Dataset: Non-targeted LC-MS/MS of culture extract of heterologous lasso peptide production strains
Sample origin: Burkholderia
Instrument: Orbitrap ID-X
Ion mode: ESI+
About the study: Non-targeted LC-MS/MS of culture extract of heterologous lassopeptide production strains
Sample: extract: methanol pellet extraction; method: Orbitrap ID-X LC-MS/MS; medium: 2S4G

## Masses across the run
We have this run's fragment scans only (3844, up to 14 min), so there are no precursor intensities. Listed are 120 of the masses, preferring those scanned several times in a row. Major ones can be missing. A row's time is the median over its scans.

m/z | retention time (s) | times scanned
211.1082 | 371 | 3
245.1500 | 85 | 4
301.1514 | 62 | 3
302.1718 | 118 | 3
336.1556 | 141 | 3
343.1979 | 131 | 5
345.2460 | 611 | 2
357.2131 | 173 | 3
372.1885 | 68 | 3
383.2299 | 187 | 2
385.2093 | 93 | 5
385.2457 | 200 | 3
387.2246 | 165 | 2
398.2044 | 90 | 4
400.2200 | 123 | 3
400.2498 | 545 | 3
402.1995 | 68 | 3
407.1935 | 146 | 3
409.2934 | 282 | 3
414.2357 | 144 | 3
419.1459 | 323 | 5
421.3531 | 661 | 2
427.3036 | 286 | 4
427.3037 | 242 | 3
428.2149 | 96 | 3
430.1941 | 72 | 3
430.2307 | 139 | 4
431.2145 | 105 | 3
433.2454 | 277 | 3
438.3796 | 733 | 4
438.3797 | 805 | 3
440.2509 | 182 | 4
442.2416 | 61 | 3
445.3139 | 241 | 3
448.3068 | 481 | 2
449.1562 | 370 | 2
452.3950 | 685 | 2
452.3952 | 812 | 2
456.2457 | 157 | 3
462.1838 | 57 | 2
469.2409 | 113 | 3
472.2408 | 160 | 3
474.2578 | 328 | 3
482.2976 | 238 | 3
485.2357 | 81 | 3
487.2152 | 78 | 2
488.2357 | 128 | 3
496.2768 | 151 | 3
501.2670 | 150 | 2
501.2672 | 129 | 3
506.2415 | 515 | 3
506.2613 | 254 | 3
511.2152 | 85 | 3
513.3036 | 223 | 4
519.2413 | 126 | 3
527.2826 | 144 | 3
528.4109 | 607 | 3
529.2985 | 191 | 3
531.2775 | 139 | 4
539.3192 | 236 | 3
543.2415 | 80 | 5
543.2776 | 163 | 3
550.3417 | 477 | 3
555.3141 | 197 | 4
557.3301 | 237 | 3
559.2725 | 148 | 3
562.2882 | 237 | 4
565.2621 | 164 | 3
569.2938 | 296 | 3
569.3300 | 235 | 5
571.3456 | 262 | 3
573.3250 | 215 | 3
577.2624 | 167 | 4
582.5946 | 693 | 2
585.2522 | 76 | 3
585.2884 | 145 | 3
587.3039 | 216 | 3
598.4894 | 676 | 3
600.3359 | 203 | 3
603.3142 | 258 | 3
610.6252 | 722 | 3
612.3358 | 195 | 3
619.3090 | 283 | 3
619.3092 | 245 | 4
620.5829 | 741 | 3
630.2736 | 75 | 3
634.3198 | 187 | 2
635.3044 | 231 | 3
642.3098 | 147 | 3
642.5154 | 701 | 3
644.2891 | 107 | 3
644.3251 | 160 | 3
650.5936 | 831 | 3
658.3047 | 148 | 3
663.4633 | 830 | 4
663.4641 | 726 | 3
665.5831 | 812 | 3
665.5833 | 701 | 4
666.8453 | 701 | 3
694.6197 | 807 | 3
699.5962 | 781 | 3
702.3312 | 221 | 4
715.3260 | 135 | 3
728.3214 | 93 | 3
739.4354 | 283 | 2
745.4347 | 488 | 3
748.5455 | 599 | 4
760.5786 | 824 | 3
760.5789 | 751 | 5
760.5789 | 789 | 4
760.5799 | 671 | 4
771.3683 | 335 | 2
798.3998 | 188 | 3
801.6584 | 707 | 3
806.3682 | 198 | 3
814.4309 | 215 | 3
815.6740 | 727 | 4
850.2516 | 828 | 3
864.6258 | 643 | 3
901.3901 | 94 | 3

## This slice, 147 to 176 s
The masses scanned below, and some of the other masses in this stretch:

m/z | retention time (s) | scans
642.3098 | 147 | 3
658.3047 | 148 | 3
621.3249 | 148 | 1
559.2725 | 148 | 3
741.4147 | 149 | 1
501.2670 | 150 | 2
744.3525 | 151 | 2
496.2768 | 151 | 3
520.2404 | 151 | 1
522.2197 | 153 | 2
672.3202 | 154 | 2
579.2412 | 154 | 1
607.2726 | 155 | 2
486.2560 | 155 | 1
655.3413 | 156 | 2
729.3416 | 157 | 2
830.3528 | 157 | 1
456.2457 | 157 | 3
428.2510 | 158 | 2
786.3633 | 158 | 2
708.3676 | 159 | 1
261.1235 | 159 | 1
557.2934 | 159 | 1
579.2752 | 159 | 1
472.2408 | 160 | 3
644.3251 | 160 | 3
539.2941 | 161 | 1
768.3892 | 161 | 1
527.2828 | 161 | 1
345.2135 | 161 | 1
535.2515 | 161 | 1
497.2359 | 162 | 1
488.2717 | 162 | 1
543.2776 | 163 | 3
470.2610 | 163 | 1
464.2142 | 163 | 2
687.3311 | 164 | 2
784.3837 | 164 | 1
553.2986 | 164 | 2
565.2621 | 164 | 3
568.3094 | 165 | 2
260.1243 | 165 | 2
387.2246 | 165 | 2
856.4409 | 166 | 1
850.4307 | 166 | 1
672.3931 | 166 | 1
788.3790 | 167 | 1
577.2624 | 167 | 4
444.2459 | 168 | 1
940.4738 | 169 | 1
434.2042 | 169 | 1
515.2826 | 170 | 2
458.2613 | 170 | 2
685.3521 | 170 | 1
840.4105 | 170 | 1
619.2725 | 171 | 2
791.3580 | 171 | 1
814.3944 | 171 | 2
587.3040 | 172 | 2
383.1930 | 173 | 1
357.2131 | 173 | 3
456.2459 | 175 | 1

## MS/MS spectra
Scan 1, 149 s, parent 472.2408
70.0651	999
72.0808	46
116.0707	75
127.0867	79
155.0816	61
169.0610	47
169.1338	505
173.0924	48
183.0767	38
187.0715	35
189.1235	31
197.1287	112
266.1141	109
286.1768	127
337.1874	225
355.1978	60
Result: C20H34N5O8+; most likely C20H33N5O8 as [M+H]+. No structure assigned.
Peak assignments:
  70.0651: C4H8N+
  72.0808: C4H10N+
  116.0707: C5H10NO2+
  127.0867: C6H11N2O+
  155.0816: C7H11N2O2+
  169.0610: C7H9N2O3+
  169.1338: C9H17N2O+
  173.0924: C7H13N2O3+
  197.1287: C10H17N2O2+
  266.1141: C12H16N3O4+
  286.1768: C13H24N3O4+
  337.1874: C16H25N4O4+
  355.1978: C16H27N4O5+
Structure candidates for C20H33N5O8 [M+H]+, most likely first:
  CC(NC(=O)C(NC(=O)C1CCCN1C(=O)C(C)NC(=O)C(N)CC(=O)O)C(C)C)C(=O)O (in silico) 5%
  CC(=O)NC(CO)C(=O)N1CCCC1C(=O)NC(C(=O)NC(CCC(N)=O)C(=O)O)C(C)C 4%
  CC(N)C(=O)NC(CC(=O)O)C(=O)N1CCCC1C(=O)NC(C(=O)NC(C)C(=O)O)C(C)C (in silico) 3%
  none of these 88%

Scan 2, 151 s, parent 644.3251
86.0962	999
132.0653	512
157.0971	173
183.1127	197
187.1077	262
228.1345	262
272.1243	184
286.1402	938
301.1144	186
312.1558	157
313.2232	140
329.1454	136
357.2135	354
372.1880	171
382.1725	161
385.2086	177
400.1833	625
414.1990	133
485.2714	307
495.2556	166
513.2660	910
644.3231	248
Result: Ion formula probably C27H46N7O11+. This ion alone may not settle the call.
Peak assignments:
  86.0962: C5H12N+
  132.0653: C5H10NO3+
  157.0971: C7H13N2O2+
  183.1127: C9H15N2O2+
  187.1077: C8H15N2O3+
  228.1345: C10H18N3O3+
  272.1243: C11H18N3O5+
  301.1144: C11H17N4O6+
  313.2232: C15H29N4O3+
  357.2135: C16H29N4O5+
  382.1725: C16H24N5O6+
  385.2086: C17H29N4O6+
  400.1833: C16H26N5O7+
  414.1990: C17H28N5O7+
  513.2660: C22H37N6O8+
  644.3231: C27H46N7O11+ precursor

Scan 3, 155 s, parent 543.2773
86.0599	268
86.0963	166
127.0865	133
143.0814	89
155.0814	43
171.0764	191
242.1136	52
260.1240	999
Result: Ion formula probably C23H39N6O9+. This ion alone may not settle the call.
Peak assignments:
  86.0599: C4H8NO+
  86.0963: C5H12N+
  127.0865: C6H11N2O+
  143.0814: C6H11N2O2+
  155.0814: C7H11N2O2+
  171.0764: C7H11N2O3+
  242.1136: C10H16N3O4+
  260.1240: C10H18N3O5+

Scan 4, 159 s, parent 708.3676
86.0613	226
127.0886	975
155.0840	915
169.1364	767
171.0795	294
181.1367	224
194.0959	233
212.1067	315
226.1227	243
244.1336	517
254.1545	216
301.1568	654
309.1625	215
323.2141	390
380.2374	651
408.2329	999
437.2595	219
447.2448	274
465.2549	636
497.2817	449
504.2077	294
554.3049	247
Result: C31H50N9O10+; most likely C31H49N9O10 as [M+H]+. No structure assigned. A better scan would help confirm this.
Peak assignments:
  194.0959: C14H12N+
  212.1067: C14H14NO+
  226.1227: C15H16NO+
  244.1336: C15H18NO2+
  254.1545: C17H20NO+
  309.1625: C8H21N8O5+
  323.2141: C10H27N8O4+
  465.2549: C19H37N4O9+
  554.3049: C23H40N9O7+

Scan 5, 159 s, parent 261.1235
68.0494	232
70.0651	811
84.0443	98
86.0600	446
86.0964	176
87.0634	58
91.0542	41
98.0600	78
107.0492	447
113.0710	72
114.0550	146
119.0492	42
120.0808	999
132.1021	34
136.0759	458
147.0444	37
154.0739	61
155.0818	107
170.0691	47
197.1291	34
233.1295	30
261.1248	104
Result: The ion is C14H17N2O3+. Likely class: Carboxylic acids and derivatives.
Peak assignments:
  68.0494: C4H6N+
  70.0651: C4H8N+
  84.0443: C4H6NO+
  86.0600: C4H8NO+
  86.0964: C5H12N+
  91.0542: C7H7+
  98.0600: C5H8NO+
  107.0492: C7H7O+
  113.0710: C5H9N2O+
  114.0550: C5H8NO2+
  119.0492: C8H7O+
  120.0808: C8H10N+
  136.0759: C8H10NO+
  155.0818: C7H11N2O2+
  261.1248: C14H17N2O3+ precursor

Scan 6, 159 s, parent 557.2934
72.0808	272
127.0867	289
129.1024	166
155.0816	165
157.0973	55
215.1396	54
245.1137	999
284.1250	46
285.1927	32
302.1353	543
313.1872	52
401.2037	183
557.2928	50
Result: C24H41N6O9+; most likely C24H40N6O9 as [M+H]+. No structure assigned. Likely class: Polypeptides.
Peak assignments:
  72.0808: C4H10N+
  127.0867: C6H11N2O+
  129.1024: C6H13N2O+
  155.0816: C7H11N2O2+
  157.0973: C7H13N2O2+
  215.1396: C10H19N2O3+
  284.1250: C12H18N3O5+
  302.1353: C12H20N3O6+
  313.1872: C14H25N4O4+
  401.2037: C17H29N4O7+
  557.2928: C24H41N6O9+ precursor
Structure candidates for C24H40N6O9 [M+H]+, most likely first:
  CC(C)C(NC(=O)CN)C(=O)NC(C(=O)NCC(=O)N1CCCC1C(=O)NC(CCC(=O)O)C(=O)O)C(C)C (in silico) 13%
  CC(C)C(N)C(=O)NCC(=O)NC(C(=O)NCC(=O)N1CCCC1C(=O)NC(CCC(=O)O)C(=O)O)C(C)C (in silico) 4%
  none of these 83%

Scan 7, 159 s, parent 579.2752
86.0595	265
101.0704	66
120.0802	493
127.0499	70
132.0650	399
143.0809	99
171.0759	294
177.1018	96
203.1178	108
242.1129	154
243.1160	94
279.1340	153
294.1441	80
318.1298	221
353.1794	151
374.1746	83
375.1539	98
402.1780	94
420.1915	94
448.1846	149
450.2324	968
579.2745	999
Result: Elutes with scan 6, and together they fit one molecule, C24H40N6O9, as [M+H]+ there and [M+Na]+ here. So this ion is probably C24H40N6NaO9+.
Peak assignments:
  86.0595: C4H8NO+
  101.0704: C4H9N2O+
  120.0802: C8H10N+
  127.0499: C5H7N2O2+
  132.0650: C5H10NO3+
  143.0809: C6H11N2O2+
  171.0759: C7H11N2O3+
  177.1018: C10H13N2O+
  203.1178: C12H15N2O+
  242.1129: C10H16N3O4+
  243.1160: C19H15+
  294.1441: C14H20N3O4+
  318.1298: C12H20N3O7+
  450.2324: C19H33N5NaO6+
  579.2745: C24H40N6NaO9+ precursor

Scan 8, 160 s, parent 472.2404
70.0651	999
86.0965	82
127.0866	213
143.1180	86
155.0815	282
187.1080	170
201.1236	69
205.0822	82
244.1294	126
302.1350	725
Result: C20H34N5O8+; most likely C20H33N5O8 as [M+H]+. No structure assigned. A better scan would help confirm this.
Peak assignments:
  70.0651: C4H8N+
  86.0965: C5H12N+
  127.0866: C6H11N2O+
  143.1180: C7H15N2O+
  155.0815: C7H11N2O2+
  187.1080: C8H15N2O3+
  201.1236: C9H17N2O3+
  205.0822: C7H13N2O5+
  244.1294: C10H18N3O4+
  302.1350: C12H20N3O6+

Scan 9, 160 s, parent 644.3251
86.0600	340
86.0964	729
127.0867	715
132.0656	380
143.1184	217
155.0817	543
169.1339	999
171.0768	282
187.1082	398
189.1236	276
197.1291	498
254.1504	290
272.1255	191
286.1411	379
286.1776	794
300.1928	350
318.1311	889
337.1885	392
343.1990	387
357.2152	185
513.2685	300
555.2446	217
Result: C27H46N7O11+; most likely C27H45N7O11 as [M+H]+. No structure assigned. A better scan would help confirm this.
Peak assignments:
  86.0600: C4H8NO+
  86.0964: C5H12N+
  127.0867: C6H11N2O+
  132.0656: C5H10NO3+
  143.1184: C7H15N2O+
  155.0817: C7H11N2O2+
  169.1339: C9H17N2O+
  171.0768: C7H11N2O3+
  187.1082: C8H15N2O3+
  189.1236: C8H17N2O3+
  197.1291: C10H17N2O2+
  254.1504: C12H20N3O3+
  272.1255: C12H14N7O+
  286.1411: C13H16N7O+
  286.1776: C14H20N7+
  318.1311: C13H16N7O3+

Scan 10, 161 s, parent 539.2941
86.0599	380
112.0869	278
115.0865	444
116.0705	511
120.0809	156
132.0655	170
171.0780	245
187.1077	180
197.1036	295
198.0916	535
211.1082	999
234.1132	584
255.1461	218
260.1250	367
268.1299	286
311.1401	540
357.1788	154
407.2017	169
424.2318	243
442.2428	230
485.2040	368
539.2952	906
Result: C23H39N8O7+; most likely C23H38N8O7 as [M+H]+. No structure assigned. Likely class: Polypeptides. A better scan would help confirm this.
Peak assignments:
  86.0599: C4H8NO+
  112.0869: C5H10N3+
  115.0865: C5H11N2O+
  116.0705: C5H10NO2+
  120.0809: C8H10N+
  132.0655: C5H10NO3+
  187.1077: C8H15N2O3+
  197.1036: C8H13N4O2+
  198.0916: C13H12NO+
  211.1082: C10H15N2O3+
  234.1132: C13H16NO3+
  255.1461: C11H19N4O3+
  539.2952: C23H39N8O7+ precursor

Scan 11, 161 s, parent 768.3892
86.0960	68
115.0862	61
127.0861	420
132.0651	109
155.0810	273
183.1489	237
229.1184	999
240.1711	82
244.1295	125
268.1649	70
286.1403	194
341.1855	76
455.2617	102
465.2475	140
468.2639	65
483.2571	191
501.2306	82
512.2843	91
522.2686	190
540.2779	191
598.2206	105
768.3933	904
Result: Small ions: 132.0651 C5H10NO3+, 115.0862 C5H11N2O+, 86.0960 C5H12N+. Formula: undetermined. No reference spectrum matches.

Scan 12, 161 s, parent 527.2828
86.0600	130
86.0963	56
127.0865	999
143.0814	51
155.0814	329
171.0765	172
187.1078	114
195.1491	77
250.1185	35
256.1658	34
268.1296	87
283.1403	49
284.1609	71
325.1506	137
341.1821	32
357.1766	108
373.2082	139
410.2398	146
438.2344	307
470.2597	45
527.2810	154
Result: C23H39N6O8+; most likely C23H38N6O8 as [M+H]+. No structure assigned.
Peak assignments:
  86.0600: C4H8NO+
  86.0963: C5H12N+
  127.0865: C6H11N2O+
  143.0814: C6H11N2O2+
  155.0814: C7H11N2O2+
  171.0765: C7H11N2O3+
  187.1078: C8H15N2O3+
  195.1491: C11H19N2O+
  268.1296: C12H18N3O4+
  283.1403: C12H19N4O4+
  284.1609: C13H22N3O4+
  325.1506: C14H21N4O5+
  357.1766: C15H25N4O6+
  373.2082: C16H29N4O6+
  410.2398: C19H32N5O5+
  438.2344: C20H32N5O6+ (C3H7NO2 lost)
  470.2597: C21H36N5O7+ (C2H3NO lost)
  527.2810: C23H39N6O8+ precursor

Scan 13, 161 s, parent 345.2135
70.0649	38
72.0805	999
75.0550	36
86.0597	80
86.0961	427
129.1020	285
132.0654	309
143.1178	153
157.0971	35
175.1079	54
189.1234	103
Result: C15H29N4O5+; most likely C15H28N4O5 as [M+H]+. No structure assigned. Likely class: Polypeptides.
Peak assignments:
  72.0805: C4H10N+
  86.0597: C4H8NO+
  86.0961: C5H12N+
  129.1020: C6H13N2O+
  132.0654: C5H10NO3+
  143.1178: C7H15N2O+
  175.1079: C7H15N2O3+
  189.1234: C8H17N2O3+
Structure candidates for C15H28N4O5 [M+H]+, most likely first:
  CCC(C)C(NC(=O)CN)C(=O)NC(C(=O)NCC(=O)O)C(C)C (in silico) 7%
  CCC(C)C(N)C(=O)NCC(=O)NC(C(=O)NCC(=O)O)C(C)C (in silico) 6%
  none of these 87%

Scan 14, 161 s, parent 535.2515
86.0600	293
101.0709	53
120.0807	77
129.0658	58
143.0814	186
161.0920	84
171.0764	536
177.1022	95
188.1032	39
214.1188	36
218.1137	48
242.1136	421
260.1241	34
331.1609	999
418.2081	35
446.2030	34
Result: C24H35N6O8+; most likely C24H34N6O8 as [M+H]+. No structure assigned. Likely class: Carboxylic acids and derivatives.
Peak assignments:
  86.0600: C4H8NO+
  101.0709: C4H9N2O+
  120.0807: C8H10N+
  129.0658: C5H9N2O2+
  143.0814: C6H11N2O2+
  161.0920: C6H13N2O3+
  171.0764: C7H11N2O3+
  177.1022: C10H13N2O+
  218.1137: C8H16N3O4+
  242.1136: C10H16N3O4+
  331.1609: C13H23N4O6+
Structure candidates for C24H34N6O8 [M+H]+, most likely first:
  CC(NC(=O)C(C)NC(=O)CNC(=O)C1CC(O)CN1C(=O)C(Cc1ccccc1)NC(=O)CN)C(=O)O (in silico) 19%
  none of these 81%

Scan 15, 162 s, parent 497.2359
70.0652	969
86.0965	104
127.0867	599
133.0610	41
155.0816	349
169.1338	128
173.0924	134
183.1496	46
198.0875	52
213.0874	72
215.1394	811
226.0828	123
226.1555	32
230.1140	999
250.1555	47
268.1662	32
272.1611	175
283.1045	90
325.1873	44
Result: C21H33N6O8+; most likely C21H32N6O8 as [M+H]+. No structure assigned. Likely class: Polypeptides.
Peak assignments:
  70.0652: C4H8N+
  86.0965: C5H12N+
  127.0867: C6H11N2O+
  133.0610: C4H9N2O3+
  155.0816: C7H11N2O2+
  169.1338: C9H17N2O+
  173.0924: C7H13N2O3+
  183.1496: C10H19N2O+
  198.0875: C8H12N3O3+
  215.1394: C10H19N2O3+
  226.0828: C9H12N3O4+
  230.1140: C9H16N3O4+
  250.1555: C13H20N3O2+
  272.1611: C12H22N3O4+
  283.1045: C11H15N4O5+
  325.1873: C15H25N4O4+

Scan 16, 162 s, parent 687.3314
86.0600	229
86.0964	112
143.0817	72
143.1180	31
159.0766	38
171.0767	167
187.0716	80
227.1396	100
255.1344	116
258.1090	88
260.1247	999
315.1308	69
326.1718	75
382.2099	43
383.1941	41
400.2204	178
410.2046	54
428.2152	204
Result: Small ions: 171.0767 C7H11N2O3+, 143.0817 C6H11N2O2+, 86.0964 C5H12N+, 86.0600 C4H8NO+. Formula: undetermined. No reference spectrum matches.

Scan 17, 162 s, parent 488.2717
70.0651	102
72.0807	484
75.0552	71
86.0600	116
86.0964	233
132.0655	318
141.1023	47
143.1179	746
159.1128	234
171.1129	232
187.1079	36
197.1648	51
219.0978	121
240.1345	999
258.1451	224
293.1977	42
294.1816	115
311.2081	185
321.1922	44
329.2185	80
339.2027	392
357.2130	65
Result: C21H38N5O8+; most likely C21H37N5O8 as [M+H]+. No structure assigned.
Peak assignments:
  70.0651: C4H8N+
  72.0807: C4H10N+
  75.0552: C2H7N2O+
  86.0600: C4H8NO+
  86.0964: C5H12N+
  132.0655: C5H10NO3+
  141.1023: C7H13N2O+
  143.1179: C7H15N2O+
  159.1128: C7H15N2O2+
  171.1129: C8H15N2O2+
  197.1648: C11H21N2O+
  219.0978: C8H15N2O5+
  240.1345: C11H18N3O3+
  258.1451: C11H20N3O4+
  293.1977: C15H25N4O2+
  294.1816: C15H24N3O3+
  311.2081: C15H27N4O3+
  329.2185: C15H29N4O4+
  357.2130: C16H29N4O5+

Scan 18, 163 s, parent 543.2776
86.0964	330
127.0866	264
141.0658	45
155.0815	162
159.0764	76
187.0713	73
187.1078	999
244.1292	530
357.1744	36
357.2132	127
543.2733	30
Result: C23H39N6O9+; most likely C23H38N6O9 as [M+H]+. No structure assigned. A better scan would help confirm this.
Peak assignments:
  86.0964: C5H12N+
  127.0866: C6H11N2O+
  141.0658: C6H9N2O2+
  155.0815: C7H11N2O2+
  159.0764: C6H11N2O3+
  187.0713: C7H11N2O4+
  187.1078: C8H15N2O3+
  244.1292: C10H18N3O4+
  543.2733: C23H39N6O9+ precursor

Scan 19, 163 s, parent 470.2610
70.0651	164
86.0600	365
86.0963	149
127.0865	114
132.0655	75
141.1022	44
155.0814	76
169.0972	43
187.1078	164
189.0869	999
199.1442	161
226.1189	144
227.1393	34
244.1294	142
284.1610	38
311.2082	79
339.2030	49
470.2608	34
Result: C21H36N5O7+; most likely C21H35N5O7 as [M+H]+. No structure assigned.
Peak assignments:
  70.0651: C4H8N+
  86.0600: C4H8NO+
  86.0963: C5H12N+
  127.0865: C6H11N2O+
  132.0655: C5H10NO3+
  141.1022: C7H13N2O+
  155.0814: C7H11N2O2+
  169.0972: C8H13N2O2+
  187.1078: C8H15N2O3+
  189.0869: C7H13N2O4+
  199.1442: C10H19N2O2+
  226.1189: C10H16N3O3+
  244.1294: C10H18N3O4+
  311.2082: C15H27N4O3+
  339.2030: C16H27N4O4+
  470.2608: C21H36N5O7+ precursor

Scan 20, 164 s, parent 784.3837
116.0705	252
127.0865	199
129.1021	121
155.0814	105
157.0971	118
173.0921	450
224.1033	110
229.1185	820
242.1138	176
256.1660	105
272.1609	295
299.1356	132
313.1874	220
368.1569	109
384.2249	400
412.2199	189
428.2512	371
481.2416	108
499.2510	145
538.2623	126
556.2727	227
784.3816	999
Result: Small ions: 173.0921 C7H13N2O3+, 157.0971 C7H13N2O2+, 155.0814 C7H11N2O2+, 129.1021 C6H13N2O+, 127.0865 C6H11N2O+, 116.0705 C5H10NO2+. Formula: undetermined. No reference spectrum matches.

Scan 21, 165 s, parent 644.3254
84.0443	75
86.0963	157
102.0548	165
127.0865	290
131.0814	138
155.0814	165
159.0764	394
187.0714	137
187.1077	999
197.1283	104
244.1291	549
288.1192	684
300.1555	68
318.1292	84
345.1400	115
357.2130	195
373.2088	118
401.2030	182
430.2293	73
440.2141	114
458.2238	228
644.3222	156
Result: C27H46N7O11+; most likely C27H45N7O11 as [M+H]+. No structure assigned. A better scan would help confirm this.
Peak assignments:
  84.0443: C4H6NO+
  86.0963: C5H12N+
  102.0548: C4H8NO2+
  127.0865: C6H11N2O+
  131.0814: C5H11N2O2+
  155.0814: C7H11N2O2+
  159.0764: C6H11N2O3+
  187.0714: C7H11N2O4+
  187.1077: C8H15N2O3+
  197.1283: C10H17N2O2+
  244.1291: C10H18N3O4+
  300.1555: C13H22N3O5+
  318.1292: C12H20N3O7+
  373.2088: C16H29N4O6+
  458.2238: C19H32N5O8+
  644.3222: C27H46N7O11+ precursor

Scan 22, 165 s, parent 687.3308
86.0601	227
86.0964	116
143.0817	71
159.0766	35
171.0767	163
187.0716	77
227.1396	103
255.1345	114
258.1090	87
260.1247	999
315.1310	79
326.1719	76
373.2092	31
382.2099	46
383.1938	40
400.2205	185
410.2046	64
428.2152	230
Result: Small ions: 171.0767 C7H11N2O3+, 143.0817 C6H11N2O2+, 86.0964 C5H12N+, 86.0601 C4H8NO+. Formula: undetermined. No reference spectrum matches.

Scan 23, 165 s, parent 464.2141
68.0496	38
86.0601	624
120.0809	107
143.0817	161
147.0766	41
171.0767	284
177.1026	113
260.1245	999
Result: C21H30N5O7+; most likely C21H29N5O7 as [M+H]+. No structure assigned. Likely class: Carboxylic acids and derivatives.
Peak assignments:
  86.0601: C4H8NO+
  120.0809: C8H10N+
  143.0817: C6H11N2O2+
  147.0766: C5H11N2O3+
  171.0767: C7H11N2O3+
  177.1026: C10H13N2O+
  260.1245: C10H18N3O5+
Structure candidates for C21H29N5O7 [M+H]+, most likely first:
  CC(NC(=O)CNC(=O)C1CC(O)CN1C(=O)C(Cc1ccccc1)NC(=O)CN)C(=O)O (in silico) 22%
  none of these 78%

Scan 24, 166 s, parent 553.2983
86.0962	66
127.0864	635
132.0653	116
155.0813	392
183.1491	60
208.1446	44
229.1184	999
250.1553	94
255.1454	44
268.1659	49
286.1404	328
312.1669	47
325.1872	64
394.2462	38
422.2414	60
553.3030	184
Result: C25H41N6O8+; most likely C25H40N6O8 as [M+H]+. No structure assigned. Likely class: Polypeptides.
Peak assignments:
  86.0962: C5H12N+
  127.0864: C6H11N2O+
  132.0653: C5H10NO3+
  155.0813: C7H11N2O2+
  183.1491: C10H19N2O+
  208.1446: C11H18N3O+
  229.1184: C10H17N2O4+
  250.1553: C13H20N3O2+
  255.1454: C11H19N4O3+
  268.1659: C13H22N3O3+
  286.1404: C12H20N3O5+
  312.1669: C13H22N5O4+
  325.1872: C15H25N4O4+
  553.3030: C25H41N6O8+ precursor

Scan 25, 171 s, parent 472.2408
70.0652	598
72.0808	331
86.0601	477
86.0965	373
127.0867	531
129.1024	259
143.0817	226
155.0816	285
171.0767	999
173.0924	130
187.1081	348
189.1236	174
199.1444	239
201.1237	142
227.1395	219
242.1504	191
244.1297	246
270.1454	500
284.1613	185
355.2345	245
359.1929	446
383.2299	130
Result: Ion formula probably C20H34N5O8+.
Peak assignments:
  70.0652: C4H8N+
  72.0808: C4H10N+
  86.0601: C4H8NO+
  86.0965: C5H12N+
  127.0867: C6H11N2O+
  129.1024: C6H13N2O+
  143.0817: C6H11N2O2+
  155.0816: C7H11N2O2+
  171.0767: C7H11N2O3+
  173.0924: C7H13N2O3+
  187.1081: C8H15N2O3+
  189.1236: C8H17N2O3+
  199.1444: C10H19N2O2+
  201.1237: C9H17N2O3+
  227.1395: C11H19N2O3+
  242.1504: C11H20N3O3+
  244.1297: C10H18N3O4+
  270.1454: C12H20N3O4+
  284.1613: C13H22N3O4+
  355.2345: C17H31N4O4+
  359.1929: C15H27N4O6+
  383.2299: C18H31N4O5+ (C2H3NO3 lost)

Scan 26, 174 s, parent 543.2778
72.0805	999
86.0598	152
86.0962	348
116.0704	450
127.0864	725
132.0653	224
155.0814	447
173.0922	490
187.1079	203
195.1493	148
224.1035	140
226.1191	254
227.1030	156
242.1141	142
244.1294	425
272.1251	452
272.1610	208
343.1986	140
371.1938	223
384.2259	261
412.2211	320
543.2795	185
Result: Small ions: 173.0922 C7H13N2O3+, 155.0814 C7H11N2O2+, 132.0653 C5H10NO3+, 127.0864 C6H11N2O+, 116.0704 C5H10NO2+, 86.0962 C5H12N+, 86.0598 C4H8NO+, 72.0805 C4H10N+. Commonly read as 86.0962 (leucine or isoleucine immonium), though other structures fit. Formula: undetermined. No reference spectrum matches.

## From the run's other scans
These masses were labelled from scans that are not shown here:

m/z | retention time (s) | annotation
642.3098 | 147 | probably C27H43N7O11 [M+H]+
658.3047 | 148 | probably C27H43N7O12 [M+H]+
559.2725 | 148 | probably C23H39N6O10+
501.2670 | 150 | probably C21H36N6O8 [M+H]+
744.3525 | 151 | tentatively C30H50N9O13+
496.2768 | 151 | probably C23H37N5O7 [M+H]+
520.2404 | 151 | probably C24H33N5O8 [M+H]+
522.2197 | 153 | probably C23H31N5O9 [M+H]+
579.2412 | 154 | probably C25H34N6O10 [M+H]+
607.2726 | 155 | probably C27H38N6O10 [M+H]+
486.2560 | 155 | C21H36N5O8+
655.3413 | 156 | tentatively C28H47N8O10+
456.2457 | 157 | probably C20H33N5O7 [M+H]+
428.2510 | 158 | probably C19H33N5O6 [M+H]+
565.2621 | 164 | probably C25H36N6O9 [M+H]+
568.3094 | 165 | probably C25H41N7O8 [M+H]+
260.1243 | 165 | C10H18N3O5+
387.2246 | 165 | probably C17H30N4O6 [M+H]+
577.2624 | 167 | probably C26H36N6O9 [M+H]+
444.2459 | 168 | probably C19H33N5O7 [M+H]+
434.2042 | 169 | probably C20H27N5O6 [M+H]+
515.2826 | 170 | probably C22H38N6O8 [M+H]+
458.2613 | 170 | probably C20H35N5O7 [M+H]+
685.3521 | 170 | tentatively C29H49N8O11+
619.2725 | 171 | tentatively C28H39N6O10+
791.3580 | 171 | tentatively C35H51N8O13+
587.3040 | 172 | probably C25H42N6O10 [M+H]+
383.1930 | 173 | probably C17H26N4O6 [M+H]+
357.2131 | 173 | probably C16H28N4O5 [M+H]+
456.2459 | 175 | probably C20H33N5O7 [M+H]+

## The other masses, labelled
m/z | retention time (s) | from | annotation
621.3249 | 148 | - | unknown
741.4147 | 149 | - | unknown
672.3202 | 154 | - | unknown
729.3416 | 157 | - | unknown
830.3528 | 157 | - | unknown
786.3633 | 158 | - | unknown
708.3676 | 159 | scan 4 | probably C31H49N9O10 [M+H]+
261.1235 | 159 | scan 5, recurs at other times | C14H17N2O3+ (perhaps background, or a peak's tail)
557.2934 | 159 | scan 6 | probably C24H40N6O9 [M+H]+
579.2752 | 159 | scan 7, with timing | probably [M+Na]+ of the molecule that gives 557.2934 (C24H40N6O9)
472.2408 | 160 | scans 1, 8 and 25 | probably C20H33N5O8 [M+H]+
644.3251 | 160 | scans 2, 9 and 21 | probably C27H45N7O11 [M+H]+
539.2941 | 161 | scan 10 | probably C23H38N8O7 [M+H]+
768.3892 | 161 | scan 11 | unknown
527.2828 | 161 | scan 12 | probably C23H38N6O8 [M+H]+
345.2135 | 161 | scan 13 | probably C15H28N4O5 [M+H]+
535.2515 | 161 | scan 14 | probably C24H34N6O8 [M+H]+
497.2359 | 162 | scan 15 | probably C21H32N6O8 [M+H]+
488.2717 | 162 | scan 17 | probably C21H37N5O8 [M+H]+
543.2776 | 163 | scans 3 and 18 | probably C23H38N6O9 [M+H]+
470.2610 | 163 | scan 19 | probably C21H35N5O7 [M+H]+
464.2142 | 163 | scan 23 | probably C21H29N5O7 [M+H]+
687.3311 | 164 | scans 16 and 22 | unknown
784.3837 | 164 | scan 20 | unknown
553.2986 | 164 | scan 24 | probably C25H40N6O8 [M+H]+
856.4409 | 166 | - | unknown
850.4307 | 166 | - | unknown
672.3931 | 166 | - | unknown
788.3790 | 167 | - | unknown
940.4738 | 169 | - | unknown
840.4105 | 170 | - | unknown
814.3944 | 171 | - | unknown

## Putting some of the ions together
- At 159 s, 2 masses probably come from one molecule, C24H40N6O9: 557.2934 [M+H]+ and 579.2752 [M+Na]+.